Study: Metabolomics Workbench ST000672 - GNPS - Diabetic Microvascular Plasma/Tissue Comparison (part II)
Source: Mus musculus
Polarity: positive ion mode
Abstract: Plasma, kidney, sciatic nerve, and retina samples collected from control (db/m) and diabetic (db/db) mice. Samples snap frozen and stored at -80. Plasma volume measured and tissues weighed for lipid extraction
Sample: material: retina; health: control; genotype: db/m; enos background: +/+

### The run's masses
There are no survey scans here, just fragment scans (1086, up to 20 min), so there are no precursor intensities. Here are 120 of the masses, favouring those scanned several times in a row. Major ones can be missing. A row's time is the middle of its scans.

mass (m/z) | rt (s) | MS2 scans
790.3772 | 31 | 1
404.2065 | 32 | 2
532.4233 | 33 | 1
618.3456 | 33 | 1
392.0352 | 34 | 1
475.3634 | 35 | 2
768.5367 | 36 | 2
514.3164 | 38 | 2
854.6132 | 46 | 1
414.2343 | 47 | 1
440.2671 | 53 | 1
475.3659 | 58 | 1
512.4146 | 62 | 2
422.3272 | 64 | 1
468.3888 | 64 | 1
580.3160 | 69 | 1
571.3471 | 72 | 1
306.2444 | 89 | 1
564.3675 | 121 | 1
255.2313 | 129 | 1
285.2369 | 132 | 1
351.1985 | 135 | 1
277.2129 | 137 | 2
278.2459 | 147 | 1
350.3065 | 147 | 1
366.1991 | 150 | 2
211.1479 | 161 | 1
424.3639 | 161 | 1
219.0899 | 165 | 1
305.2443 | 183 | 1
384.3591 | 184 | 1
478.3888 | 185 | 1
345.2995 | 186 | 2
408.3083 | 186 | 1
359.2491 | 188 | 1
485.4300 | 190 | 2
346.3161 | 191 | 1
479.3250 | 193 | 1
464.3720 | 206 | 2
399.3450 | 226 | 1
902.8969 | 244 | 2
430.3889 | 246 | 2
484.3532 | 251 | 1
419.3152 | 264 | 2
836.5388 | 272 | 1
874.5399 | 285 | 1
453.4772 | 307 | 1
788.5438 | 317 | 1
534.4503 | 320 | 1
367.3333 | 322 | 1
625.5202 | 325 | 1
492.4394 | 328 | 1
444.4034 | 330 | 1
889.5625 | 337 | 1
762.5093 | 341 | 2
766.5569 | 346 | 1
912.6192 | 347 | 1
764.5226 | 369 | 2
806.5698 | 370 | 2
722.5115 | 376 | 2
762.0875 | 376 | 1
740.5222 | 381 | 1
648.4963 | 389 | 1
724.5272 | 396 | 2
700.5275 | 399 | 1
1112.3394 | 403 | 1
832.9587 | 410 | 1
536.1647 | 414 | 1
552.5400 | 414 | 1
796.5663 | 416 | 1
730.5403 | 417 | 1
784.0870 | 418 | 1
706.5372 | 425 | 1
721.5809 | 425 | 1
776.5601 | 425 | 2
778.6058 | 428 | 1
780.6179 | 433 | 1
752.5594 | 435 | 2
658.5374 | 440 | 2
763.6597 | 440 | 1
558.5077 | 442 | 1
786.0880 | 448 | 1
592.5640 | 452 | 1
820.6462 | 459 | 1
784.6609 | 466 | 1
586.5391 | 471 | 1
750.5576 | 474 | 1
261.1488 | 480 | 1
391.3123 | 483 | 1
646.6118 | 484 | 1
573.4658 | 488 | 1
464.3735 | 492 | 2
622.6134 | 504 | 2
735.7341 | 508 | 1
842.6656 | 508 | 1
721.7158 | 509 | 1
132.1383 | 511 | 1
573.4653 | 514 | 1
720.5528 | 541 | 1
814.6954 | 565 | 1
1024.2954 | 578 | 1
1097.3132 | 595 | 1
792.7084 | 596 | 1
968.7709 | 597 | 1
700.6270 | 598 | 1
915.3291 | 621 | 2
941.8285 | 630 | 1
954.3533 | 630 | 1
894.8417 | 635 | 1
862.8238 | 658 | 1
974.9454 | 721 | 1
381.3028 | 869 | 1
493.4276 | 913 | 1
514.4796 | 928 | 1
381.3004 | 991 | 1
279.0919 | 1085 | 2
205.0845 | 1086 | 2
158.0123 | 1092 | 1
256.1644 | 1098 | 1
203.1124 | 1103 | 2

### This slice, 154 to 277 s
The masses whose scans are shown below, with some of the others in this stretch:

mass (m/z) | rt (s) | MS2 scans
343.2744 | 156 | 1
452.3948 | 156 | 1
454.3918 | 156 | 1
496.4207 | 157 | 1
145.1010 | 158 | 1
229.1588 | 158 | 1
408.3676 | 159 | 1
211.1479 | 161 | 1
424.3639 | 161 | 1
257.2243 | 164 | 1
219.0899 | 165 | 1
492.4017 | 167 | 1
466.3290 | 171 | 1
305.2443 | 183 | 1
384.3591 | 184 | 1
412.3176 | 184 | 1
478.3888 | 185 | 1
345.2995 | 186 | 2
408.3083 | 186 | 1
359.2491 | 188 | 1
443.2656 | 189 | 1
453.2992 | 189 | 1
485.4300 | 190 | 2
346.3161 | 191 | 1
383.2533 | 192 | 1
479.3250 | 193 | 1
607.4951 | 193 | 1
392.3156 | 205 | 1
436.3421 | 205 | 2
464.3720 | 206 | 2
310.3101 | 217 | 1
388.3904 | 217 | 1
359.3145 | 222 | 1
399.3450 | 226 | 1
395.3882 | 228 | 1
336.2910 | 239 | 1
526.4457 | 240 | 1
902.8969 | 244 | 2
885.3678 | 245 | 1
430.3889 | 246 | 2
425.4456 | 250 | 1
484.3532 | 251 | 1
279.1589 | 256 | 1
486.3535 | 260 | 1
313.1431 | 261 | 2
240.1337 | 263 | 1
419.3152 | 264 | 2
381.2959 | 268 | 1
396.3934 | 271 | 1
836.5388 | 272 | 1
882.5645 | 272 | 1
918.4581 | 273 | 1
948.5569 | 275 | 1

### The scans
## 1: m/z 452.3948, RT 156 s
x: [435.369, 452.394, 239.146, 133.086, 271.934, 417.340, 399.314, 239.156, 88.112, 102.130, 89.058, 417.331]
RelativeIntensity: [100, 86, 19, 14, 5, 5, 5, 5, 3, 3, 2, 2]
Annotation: [M+NH4]+ of C24H50O6; a weak lead is CCCCCCCCCCCCCCOCCOCCOCCOCCOCCO or something close to it. Confidence 0.59. Likely class: Organooxygen compounds. A better scan would help confirm this.
Fragment ions: m/z 452.394 C24H54NO6+ precursor; m/z 435.369 C24H51O6+ loss of NH3

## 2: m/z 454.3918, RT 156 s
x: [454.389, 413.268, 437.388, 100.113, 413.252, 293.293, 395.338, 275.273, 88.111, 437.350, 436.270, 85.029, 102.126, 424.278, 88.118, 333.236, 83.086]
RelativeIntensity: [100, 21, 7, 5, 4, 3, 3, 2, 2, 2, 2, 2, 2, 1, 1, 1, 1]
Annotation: Fragments with one fitting formula: 88.111 C5H14N+, 85.029 C4H5O2+.

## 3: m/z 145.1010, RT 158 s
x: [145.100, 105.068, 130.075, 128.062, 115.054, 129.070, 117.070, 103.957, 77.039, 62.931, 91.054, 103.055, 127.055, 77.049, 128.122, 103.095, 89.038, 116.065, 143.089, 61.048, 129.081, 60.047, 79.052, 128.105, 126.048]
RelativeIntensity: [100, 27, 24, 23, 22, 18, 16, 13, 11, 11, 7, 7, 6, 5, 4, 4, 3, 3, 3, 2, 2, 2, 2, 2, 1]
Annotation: Ion formula probably C11H13+. May be an in-source fragment.

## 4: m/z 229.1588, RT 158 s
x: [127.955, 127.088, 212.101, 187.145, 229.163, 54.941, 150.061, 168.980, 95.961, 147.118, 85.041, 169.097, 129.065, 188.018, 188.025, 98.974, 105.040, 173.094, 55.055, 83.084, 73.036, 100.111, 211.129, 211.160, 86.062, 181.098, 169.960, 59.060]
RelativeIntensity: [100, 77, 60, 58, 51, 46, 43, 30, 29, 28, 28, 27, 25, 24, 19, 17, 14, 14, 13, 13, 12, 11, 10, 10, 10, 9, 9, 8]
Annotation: Fragments with one fitting formula: 147.118 C11H15+, 55.055 C4H7+.

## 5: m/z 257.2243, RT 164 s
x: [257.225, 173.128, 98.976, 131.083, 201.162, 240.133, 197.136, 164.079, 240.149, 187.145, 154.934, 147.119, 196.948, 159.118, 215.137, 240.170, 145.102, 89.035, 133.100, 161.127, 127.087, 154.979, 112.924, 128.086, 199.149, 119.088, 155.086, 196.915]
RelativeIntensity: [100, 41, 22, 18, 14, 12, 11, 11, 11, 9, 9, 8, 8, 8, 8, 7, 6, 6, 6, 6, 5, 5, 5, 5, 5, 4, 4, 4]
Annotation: Losses from the precursor: C4H8 to 201.162.

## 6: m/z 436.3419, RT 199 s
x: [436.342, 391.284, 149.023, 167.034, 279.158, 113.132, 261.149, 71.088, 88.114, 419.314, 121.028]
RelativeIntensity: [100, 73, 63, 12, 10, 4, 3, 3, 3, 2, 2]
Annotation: Likely formula C26H42O4 ([M+NH4]+, ion C26H46NO4+). Confidence 0.94. Likely class: Benzene and substituted derivatives.
Fragment ions: m/z 436.342 C26H46NO4+ precursor; m/z 391.284 C24H39O4+ loss of C2H7N; m/z 279.158 C16H23O4+ loss of C10H23N; m/z 167.034 C8H7O4+; m/z 149.023 C8H5O3+; m/z 113.132 C8H17+

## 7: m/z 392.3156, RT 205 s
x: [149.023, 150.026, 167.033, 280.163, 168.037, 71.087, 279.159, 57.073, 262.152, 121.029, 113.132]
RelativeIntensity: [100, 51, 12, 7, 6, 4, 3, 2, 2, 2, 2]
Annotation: Ion formula probably C24H42NO3+. The call may need more than this one scan. Confidence 0.73.
Fragment ions: m/z 149.023 C8H5O3+

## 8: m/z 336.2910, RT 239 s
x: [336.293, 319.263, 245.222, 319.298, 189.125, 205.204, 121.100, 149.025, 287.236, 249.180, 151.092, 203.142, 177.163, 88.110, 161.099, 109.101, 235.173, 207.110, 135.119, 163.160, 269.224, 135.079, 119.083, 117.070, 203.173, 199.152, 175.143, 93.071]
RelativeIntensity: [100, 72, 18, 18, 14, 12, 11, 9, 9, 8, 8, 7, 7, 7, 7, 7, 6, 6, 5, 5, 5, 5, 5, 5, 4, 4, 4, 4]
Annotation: Candidate ion formulas, none certain: C21H38NO2+ 0.61. Under C21H38NO2+: assigned ions: 319.263 C21H35O2+, 287.236 C20H31O+, 177.163 C13H21+, 121.100 C9H13+, 117.070 C9H9+, 109.101 C8H13+, 93.071 C7H9+.

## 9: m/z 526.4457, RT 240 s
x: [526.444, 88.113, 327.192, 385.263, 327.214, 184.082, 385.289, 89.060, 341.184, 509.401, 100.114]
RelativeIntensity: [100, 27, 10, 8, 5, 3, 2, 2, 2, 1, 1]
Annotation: Fragments with one fitting formula: 89.060 C4H9O2+, 88.113 C5H14N+.

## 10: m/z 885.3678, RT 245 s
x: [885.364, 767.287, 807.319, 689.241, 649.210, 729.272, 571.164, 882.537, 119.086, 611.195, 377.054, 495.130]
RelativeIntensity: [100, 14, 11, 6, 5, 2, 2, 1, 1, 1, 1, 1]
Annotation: Losses from the precursor: C6H6 to 807.319. Fragments with one fitting formula: 119.086 C9H11+.

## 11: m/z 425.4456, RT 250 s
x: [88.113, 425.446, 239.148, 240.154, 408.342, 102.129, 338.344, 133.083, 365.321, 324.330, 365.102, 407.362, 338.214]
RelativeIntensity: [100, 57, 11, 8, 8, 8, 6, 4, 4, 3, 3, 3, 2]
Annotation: Fragments with one fitting formula: 102.129 C6H16N+, 88.113 C5H14N+. Candidate ion formulas, none certain: C27H57N2O+ 0.20.

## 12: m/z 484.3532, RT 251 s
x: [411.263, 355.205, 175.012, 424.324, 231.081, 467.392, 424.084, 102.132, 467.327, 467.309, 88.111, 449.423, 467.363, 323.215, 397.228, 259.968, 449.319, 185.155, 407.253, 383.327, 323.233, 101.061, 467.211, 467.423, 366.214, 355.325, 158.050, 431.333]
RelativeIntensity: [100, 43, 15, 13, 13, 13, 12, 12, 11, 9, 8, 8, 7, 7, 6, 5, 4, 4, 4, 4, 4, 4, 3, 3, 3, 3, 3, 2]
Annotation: Losses from the precursor: NH3 to 467.327. Fragments with one fitting formula: 88.111 C5H14N+.

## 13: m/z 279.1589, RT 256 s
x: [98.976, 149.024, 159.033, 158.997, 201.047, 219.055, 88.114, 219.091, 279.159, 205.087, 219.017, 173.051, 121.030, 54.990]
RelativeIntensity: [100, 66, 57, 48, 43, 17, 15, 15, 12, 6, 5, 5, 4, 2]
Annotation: Reads as calcium adduct ion (CaC10H27N2O4+). Confidence 0.73.

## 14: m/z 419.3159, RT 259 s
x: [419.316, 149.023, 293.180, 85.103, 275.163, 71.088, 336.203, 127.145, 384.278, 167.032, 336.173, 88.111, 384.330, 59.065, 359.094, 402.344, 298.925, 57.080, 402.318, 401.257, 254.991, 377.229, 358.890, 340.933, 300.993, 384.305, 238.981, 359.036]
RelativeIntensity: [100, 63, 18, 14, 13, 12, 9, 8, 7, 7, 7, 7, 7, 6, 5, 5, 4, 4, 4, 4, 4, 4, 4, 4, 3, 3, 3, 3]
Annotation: Likely formula C26H42O4 ([M+H]+, ion C26H43O4+).

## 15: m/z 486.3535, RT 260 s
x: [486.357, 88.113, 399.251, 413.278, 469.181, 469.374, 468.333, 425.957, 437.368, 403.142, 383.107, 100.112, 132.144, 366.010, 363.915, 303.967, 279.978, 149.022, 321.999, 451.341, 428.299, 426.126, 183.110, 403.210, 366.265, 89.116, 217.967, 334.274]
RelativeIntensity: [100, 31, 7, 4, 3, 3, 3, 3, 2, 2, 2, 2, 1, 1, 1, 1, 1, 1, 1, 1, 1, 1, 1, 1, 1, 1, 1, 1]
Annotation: Ion formula probably C28H49NNaO4+. This ion alone may not settle the call. Confidence 0.69.
Fragment ions: m/z 486.357 C28H49NNaO4+ precursor; m/z 399.251 C23H36NaO4+ loss of C5H13N; m/z 100.112 C6H14N+; m/z 88.113 C5H14N+

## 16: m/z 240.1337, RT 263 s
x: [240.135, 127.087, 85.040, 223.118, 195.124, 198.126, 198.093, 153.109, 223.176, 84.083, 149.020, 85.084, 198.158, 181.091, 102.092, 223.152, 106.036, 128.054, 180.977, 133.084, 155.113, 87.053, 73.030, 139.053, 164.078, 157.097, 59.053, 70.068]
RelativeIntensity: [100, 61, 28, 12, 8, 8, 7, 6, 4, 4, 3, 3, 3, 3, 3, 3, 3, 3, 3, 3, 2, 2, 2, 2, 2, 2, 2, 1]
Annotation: Fragments with one fitting formula: 127.087 C6H11N2O+, 85.040 C3H5N2O+. Candidate ion formulas, none certain: C11H18N3O3+ 0.13.

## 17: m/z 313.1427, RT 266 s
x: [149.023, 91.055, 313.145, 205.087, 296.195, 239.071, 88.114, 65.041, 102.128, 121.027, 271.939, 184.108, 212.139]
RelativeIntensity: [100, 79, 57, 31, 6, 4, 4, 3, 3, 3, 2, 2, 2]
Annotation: Likely Benzyl butyl phthalate, CCCCOC(=O)c1ccccc1C(=O)OCc1ccccc1 or a close isomer (C19H20O4, [M+H]+). Confidence 0.80.
Fragment ions: m/z 313.145 C19H21O4+ precursor; m/z 239.071 C15H11O3+ loss of C4H10O; m/z 205.087 C12H13O3+ loss of C7H8O; m/z 149.023 C8H5O3+ loss of C11H16O; m/z 91.055 C7H7+
Chance of each structure for C19H20O4 [M+H]+: Benzyl butyl phthalate, CCCCOC(=O)c1ccccc1C(=O)OCc1ccccc1: 0.44; other: 0.56

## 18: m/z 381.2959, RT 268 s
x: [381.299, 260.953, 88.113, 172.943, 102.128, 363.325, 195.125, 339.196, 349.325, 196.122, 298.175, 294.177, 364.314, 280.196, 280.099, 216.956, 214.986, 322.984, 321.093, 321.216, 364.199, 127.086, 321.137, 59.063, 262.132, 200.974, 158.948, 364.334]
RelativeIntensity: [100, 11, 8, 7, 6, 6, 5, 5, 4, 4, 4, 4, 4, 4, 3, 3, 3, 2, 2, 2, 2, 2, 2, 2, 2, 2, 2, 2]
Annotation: Fragments with one fitting formula: 102.128 C6H16N+, 88.113 C5H14N+.

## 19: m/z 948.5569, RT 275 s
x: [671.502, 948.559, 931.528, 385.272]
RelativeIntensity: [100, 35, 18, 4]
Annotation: Ion formula probably C51H83NO13P+. Confidence 0.59.
Fragment ions: m/z 948.559 C51H83NO13P+ precursor; m/z 931.528 C51H80O13P+ loss of NH3

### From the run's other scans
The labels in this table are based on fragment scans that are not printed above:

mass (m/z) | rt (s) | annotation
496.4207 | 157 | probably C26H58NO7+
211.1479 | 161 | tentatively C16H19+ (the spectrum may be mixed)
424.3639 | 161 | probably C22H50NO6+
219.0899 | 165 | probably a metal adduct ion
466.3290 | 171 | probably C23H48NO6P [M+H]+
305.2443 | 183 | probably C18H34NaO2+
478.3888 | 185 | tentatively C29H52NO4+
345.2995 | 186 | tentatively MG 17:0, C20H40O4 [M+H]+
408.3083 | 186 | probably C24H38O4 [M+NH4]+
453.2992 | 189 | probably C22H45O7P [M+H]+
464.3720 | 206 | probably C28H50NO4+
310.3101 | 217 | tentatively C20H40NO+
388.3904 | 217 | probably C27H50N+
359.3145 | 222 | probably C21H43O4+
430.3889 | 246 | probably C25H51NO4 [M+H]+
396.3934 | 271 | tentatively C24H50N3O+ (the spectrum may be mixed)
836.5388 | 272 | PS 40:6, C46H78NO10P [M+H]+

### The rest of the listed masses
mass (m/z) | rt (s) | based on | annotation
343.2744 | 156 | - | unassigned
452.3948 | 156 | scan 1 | tentatively CCCCCCCCCCCCCCOCCOCCOCCOCCOCCO or an isomer, C24H50O6 [M+NH4]+, usually a lab contaminant
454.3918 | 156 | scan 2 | unassigned
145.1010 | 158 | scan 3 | tentatively C11H13+
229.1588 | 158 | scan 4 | unassigned
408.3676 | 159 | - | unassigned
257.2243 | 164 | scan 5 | unassigned
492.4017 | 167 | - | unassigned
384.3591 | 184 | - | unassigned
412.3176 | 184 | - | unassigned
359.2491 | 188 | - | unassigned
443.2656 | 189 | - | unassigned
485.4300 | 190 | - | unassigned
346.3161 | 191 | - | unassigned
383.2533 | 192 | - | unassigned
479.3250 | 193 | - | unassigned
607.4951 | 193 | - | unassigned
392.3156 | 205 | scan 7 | tentatively C24H42NO3+
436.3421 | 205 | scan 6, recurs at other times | probably C26H42O4 [M+NH4]+ (perhaps background, or a peak's tail)
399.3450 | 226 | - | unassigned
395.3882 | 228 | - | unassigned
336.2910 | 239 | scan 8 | unassigned
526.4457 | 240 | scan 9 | unassigned
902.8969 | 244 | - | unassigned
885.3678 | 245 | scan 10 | unassigned
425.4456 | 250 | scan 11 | unassigned
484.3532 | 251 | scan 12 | unassigned
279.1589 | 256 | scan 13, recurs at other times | probably a calcium adduct ion (perhaps background, or a peak's tail)
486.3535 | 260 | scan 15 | tentatively C28H49NNaO4+
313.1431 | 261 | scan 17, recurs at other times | likely Benzyl butyl phthalate or an isomer, C19H20O4 [M+H]+, usually a lab contaminant (perhaps background, or a peak's tail)
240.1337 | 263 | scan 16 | unassigned
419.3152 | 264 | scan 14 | probably C26H42O4 [M+H]+
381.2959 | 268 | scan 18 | unassigned
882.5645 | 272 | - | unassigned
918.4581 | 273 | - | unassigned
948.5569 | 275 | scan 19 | tentatively C51H83NO13P+